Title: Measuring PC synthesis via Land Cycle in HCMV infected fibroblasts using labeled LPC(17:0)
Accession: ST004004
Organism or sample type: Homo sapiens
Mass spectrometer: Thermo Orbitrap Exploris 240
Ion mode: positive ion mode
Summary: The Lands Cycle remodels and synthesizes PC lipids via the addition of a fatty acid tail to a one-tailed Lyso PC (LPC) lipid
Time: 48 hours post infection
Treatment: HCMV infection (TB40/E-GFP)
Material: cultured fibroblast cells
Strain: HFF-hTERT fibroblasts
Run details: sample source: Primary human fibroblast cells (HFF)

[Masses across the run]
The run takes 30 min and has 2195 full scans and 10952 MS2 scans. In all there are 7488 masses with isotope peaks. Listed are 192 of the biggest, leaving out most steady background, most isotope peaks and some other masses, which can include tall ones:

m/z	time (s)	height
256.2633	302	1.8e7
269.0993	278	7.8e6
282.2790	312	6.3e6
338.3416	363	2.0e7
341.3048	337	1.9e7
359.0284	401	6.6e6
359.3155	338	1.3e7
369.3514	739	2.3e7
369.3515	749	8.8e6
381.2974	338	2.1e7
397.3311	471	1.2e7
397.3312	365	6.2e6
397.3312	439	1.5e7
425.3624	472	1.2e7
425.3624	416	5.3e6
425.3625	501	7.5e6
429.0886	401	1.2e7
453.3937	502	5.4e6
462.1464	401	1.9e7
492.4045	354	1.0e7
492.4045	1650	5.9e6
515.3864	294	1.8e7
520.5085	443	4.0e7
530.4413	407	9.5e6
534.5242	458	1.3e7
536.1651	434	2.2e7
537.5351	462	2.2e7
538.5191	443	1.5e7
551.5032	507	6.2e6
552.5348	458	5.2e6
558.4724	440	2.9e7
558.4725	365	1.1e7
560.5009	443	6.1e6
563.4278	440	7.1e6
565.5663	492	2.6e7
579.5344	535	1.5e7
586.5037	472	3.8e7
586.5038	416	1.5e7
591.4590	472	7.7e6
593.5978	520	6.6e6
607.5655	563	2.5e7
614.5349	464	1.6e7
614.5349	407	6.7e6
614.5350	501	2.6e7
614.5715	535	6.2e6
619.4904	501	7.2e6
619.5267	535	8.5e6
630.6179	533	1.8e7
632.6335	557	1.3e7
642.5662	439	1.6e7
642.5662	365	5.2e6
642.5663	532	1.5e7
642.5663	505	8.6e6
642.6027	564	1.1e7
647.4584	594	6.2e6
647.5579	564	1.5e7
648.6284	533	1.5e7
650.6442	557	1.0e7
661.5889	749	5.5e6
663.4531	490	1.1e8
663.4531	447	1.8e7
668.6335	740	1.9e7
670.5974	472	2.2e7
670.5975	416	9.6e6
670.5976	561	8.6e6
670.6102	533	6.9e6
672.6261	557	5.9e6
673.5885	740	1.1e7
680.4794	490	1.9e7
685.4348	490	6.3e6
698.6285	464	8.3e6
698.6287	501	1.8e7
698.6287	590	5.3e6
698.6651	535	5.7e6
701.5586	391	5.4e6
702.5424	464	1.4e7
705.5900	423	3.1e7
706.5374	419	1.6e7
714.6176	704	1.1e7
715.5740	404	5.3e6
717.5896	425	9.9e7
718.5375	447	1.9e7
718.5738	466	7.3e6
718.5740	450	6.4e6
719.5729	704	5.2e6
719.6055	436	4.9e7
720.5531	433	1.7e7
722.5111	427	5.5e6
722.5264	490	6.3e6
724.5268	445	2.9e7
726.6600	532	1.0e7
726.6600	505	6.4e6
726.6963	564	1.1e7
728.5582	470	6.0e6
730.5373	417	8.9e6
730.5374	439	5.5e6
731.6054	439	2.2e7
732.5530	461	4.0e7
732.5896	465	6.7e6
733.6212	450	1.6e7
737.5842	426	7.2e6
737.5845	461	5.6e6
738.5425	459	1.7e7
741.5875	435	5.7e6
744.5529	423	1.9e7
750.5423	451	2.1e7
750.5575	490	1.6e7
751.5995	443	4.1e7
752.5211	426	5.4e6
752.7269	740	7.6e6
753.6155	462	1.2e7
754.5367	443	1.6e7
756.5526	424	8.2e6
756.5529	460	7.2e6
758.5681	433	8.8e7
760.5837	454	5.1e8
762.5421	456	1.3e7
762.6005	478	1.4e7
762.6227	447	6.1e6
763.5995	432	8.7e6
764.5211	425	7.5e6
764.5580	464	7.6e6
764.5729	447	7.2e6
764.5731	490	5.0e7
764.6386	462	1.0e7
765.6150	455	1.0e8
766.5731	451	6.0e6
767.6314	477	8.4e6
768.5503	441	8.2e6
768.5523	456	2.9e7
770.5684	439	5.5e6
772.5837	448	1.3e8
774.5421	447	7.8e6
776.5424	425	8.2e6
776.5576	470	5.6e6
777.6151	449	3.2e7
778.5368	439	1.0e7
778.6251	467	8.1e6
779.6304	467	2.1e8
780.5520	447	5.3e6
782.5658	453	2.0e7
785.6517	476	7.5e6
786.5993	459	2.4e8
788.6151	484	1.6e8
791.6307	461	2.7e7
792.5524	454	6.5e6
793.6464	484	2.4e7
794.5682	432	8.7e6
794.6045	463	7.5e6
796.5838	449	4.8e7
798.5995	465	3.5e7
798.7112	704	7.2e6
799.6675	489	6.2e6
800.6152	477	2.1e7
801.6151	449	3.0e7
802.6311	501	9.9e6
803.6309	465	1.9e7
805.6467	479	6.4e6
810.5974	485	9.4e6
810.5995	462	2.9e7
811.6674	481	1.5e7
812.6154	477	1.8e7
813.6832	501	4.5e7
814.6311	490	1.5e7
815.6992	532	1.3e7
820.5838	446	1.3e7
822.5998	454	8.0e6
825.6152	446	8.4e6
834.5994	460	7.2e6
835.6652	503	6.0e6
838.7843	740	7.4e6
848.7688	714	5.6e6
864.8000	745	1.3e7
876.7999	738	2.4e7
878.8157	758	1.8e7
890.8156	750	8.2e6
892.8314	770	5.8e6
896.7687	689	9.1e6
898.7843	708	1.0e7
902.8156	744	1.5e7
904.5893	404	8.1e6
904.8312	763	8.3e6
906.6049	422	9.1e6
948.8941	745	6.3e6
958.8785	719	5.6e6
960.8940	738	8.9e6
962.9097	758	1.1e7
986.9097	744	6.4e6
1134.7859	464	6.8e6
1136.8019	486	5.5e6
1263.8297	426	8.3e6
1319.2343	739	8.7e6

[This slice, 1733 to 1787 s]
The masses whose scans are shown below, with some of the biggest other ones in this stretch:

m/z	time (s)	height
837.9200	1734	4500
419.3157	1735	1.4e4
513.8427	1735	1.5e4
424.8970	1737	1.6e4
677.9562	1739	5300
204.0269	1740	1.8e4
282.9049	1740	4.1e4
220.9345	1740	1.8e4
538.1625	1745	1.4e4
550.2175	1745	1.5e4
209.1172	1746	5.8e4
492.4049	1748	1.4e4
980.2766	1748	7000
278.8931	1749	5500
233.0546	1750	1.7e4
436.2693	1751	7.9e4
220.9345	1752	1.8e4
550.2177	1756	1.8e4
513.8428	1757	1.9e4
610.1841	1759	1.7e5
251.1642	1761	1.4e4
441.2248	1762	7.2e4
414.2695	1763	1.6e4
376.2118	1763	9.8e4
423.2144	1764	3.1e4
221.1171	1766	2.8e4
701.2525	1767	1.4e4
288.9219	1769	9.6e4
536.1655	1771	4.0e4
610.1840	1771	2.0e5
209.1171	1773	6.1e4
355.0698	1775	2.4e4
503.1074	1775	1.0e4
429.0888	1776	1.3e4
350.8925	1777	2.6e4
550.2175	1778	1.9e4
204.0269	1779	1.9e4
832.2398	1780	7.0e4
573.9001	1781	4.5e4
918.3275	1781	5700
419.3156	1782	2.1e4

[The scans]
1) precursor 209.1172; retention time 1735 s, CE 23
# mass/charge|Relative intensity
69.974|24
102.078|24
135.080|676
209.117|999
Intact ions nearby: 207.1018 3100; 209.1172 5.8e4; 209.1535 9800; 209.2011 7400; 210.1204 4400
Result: The ion is C12H17O3+.
Peak formulas, by exact mass: 209.117 precursor; 135.080 C9H11O+
Chance of each structure for C12H16O3 [M+H]+: 0.10 ethyl 2-(4-methoxyphenyl)propanoate, CCOC(=O)C(C)c1ccc(OC)cc1; 0.90 something else

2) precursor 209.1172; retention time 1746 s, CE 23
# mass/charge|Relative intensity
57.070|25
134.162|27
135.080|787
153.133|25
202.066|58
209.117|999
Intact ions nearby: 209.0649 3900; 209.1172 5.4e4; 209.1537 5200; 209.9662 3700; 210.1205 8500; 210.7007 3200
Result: The ion is C12H17O3+.
Peak formulas, by exact mass: 209.117 precursor; 135.080 C9H11O+

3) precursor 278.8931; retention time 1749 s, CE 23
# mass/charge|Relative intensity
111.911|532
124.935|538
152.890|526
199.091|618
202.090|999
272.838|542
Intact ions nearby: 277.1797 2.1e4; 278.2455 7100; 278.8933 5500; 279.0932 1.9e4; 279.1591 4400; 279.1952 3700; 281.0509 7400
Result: Reads as inorganic or metal-containing ion. The spectrum may be mixed.

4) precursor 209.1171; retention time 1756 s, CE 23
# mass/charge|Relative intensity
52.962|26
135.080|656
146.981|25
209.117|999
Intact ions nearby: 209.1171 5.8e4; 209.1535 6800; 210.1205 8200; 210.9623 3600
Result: The ion is C12H17O3+.
Peak formulas, by exact mass: 209.117 precursor; 135.080 C9H11O+

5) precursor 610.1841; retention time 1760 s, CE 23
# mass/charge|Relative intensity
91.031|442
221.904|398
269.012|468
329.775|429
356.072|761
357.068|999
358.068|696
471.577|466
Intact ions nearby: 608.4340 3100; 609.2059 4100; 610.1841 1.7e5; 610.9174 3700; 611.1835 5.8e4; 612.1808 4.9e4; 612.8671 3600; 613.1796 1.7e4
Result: Reads as siloxane background ion. This scan alone may not settle the call.

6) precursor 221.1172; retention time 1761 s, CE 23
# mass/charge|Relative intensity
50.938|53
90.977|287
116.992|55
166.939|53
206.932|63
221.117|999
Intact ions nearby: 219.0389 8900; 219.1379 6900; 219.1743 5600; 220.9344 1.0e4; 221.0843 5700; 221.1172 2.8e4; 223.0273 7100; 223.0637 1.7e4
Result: Ion formula probably C13H17O3+. May be an in-source fragment.

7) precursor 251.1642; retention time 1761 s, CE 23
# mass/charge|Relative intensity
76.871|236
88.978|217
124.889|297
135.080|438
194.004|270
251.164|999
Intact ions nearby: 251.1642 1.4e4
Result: Ion formula probably C15H23O3+.

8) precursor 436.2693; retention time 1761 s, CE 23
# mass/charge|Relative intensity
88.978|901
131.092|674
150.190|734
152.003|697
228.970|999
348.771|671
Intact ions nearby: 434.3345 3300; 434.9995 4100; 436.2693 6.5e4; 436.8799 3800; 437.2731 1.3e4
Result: Ion formula probably C24H38NO6+. This ion alone may not settle the call. Some main peaks are unassigned, so the spectrum may be mixed.

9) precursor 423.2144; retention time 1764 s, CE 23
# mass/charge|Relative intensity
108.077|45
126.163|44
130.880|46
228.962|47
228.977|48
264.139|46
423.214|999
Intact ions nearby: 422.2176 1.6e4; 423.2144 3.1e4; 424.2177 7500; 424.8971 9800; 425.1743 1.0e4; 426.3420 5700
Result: Ion formula probably C24H32NaO5+. This ion alone may not settle the call.

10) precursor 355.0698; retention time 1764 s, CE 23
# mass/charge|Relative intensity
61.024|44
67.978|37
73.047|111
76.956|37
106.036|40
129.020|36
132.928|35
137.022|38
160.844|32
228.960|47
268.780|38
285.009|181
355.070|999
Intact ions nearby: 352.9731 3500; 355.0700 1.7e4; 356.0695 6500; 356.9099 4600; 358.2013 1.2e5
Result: Reads as siloxane background ion. This scan alone may not settle the call.

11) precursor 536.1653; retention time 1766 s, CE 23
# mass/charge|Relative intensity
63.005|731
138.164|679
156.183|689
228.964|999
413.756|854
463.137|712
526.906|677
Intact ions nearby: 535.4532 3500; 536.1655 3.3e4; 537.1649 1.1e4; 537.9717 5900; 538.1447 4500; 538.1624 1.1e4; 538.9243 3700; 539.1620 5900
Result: Reads as siloxane background ion. This scan alone may not settle the call.

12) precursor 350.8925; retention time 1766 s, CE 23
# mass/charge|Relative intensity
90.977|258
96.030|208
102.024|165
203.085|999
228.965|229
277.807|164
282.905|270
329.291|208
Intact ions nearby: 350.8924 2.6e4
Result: Reads as inorganic or metal-containing ion. This scan alone may not settle the call.

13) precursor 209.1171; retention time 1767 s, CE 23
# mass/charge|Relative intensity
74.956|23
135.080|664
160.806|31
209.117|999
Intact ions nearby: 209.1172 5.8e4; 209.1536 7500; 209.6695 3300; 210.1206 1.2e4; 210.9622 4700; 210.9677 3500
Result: The ion is C12H17O3+.
Peak formulas, by exact mass: 209.117 precursor; 135.080 C9H11O+
Chance of each structure for C12H16O3 [M+H]+: 0.10 ethyl 2-(4-methoxyphenyl)propanoate, CCOC(=O)C(C)c1ccc(OC)cc1; 0.90 something else

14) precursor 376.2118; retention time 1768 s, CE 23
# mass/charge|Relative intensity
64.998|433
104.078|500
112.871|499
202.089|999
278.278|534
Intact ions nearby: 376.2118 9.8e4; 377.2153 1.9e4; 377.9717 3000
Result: Ion formula probably C21H30NO5+. This ion alone may not settle the call. Some main peaks are unassigned, so the spectrum may be mixed.

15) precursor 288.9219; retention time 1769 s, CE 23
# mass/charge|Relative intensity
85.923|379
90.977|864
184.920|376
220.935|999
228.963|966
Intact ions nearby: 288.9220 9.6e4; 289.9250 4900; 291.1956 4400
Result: Reads as inorganic or metal-containing ion.

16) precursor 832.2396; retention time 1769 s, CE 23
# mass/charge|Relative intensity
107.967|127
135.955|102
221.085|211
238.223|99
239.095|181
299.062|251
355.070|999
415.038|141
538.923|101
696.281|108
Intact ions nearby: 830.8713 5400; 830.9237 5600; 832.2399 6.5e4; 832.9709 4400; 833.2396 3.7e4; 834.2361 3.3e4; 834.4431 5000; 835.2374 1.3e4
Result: Reads as siloxane background ion.

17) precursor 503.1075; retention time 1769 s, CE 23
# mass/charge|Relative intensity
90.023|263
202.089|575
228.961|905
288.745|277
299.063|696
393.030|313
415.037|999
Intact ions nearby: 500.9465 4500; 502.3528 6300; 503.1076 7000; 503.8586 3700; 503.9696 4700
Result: Reads as siloxane background ion.

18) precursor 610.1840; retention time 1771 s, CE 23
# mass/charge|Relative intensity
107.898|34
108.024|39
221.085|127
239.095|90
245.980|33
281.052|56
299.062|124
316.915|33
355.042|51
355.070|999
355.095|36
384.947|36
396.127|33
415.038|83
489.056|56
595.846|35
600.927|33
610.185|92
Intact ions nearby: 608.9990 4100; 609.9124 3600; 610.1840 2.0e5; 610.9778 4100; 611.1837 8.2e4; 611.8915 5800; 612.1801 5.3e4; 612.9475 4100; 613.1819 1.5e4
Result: Reads as siloxane background ion.

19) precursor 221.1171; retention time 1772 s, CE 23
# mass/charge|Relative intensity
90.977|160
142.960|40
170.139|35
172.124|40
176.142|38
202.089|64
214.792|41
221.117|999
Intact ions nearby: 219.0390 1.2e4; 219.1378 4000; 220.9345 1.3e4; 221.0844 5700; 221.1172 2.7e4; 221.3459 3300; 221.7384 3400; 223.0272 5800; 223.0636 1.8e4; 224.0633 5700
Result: Ion formula probably C13H17O3+. May be an in-source fragment.

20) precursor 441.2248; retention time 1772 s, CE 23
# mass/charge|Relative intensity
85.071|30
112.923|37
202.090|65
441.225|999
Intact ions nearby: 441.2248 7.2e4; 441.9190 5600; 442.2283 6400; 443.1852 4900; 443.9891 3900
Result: Ion formula probably C24H34NaO6+. This scan alone may not settle the call.

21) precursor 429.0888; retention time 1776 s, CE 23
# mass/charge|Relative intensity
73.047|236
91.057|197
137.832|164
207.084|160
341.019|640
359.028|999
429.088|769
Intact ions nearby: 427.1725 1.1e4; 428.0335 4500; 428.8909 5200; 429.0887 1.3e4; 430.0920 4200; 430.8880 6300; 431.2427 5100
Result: Reads as siloxane background ion.

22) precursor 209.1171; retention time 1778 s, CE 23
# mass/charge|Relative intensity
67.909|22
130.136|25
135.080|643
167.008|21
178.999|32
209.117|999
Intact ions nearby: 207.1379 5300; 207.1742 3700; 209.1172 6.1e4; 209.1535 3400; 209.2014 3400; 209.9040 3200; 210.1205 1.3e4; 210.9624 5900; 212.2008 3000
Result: The ion is C12H17O3+.
Peak formulas, by exact mass: 209.117 precursor; 135.080 C9H11O+
Chance of each structure for C12H16O3 [M+H]+: 0.14 ethyl 2-(4-methoxyphenyl)propanoate, CCOC(=O)C(C)c1ccc(OC)cc1; 0.86 something else

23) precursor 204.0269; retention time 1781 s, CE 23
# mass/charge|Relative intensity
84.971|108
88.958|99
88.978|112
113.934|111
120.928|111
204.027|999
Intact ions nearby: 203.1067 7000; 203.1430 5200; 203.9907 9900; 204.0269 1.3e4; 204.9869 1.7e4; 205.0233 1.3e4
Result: Reads as inorganic or metal-containing ion.

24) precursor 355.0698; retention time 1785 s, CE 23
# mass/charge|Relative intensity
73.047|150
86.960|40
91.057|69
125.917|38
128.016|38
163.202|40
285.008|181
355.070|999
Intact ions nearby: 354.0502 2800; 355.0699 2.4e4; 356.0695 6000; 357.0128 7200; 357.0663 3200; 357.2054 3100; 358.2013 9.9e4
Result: Reads as siloxane background ion.

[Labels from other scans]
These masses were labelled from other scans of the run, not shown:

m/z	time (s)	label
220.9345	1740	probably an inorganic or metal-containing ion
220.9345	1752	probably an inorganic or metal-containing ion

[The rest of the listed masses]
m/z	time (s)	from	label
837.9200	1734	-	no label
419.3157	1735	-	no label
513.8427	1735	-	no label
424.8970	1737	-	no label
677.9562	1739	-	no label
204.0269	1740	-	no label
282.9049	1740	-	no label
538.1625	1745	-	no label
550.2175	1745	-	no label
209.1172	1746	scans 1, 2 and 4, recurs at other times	C12H17O3+ (perhaps background, or a peak's tail)
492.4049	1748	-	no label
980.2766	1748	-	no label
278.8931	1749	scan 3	probably an inorganic or metal-containing ion
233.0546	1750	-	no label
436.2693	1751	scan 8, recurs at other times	tentatively C24H38NO6+ (the spectrum may be mixed) (perhaps background, or a peak's tail)
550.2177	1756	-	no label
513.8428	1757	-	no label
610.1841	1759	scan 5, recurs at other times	probably a siloxane background ion (perhaps background, or a peak's tail)
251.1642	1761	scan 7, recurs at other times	tentatively C15H23O3+ (perhaps background, or a peak's tail)
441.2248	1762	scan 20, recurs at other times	tentatively C24H34NaO6+ (perhaps background, or a peak's tail)
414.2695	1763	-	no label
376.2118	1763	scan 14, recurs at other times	tentatively C21H30NO5+ (the spectrum may be mixed) (perhaps background, or a peak's tail)
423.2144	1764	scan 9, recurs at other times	tentatively C24H32NaO5+ (perhaps background, or a peak's tail)
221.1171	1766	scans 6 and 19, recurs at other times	tentatively C13H17O3+ (perhaps background, or a peak's tail)
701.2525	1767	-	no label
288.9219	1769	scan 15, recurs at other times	probably an inorganic or metal-containing ion (perhaps background, or a peak's tail)
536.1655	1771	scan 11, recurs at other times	probably a siloxane background ion (perhaps background, or a peak's tail)
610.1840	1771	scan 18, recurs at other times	probably a siloxane background ion (perhaps background, or a peak's tail)
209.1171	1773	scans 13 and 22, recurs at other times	C12H17O3+ (perhaps background, or a peak's tail)
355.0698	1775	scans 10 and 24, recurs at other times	probably a siloxane background ion (perhaps background, or a peak's tail)
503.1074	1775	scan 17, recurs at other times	probably a siloxane background ion (perhaps background, or a peak's tail)
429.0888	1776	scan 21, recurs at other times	probably a siloxane background ion (perhaps background, or a peak's tail)
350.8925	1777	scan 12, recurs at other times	probably an inorganic or metal-containing ion (perhaps background, or a peak's tail)
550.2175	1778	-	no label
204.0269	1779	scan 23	probably an inorganic or metal-containing ion
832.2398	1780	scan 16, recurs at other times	probably a siloxane background ion (perhaps background, or a peak's tail)
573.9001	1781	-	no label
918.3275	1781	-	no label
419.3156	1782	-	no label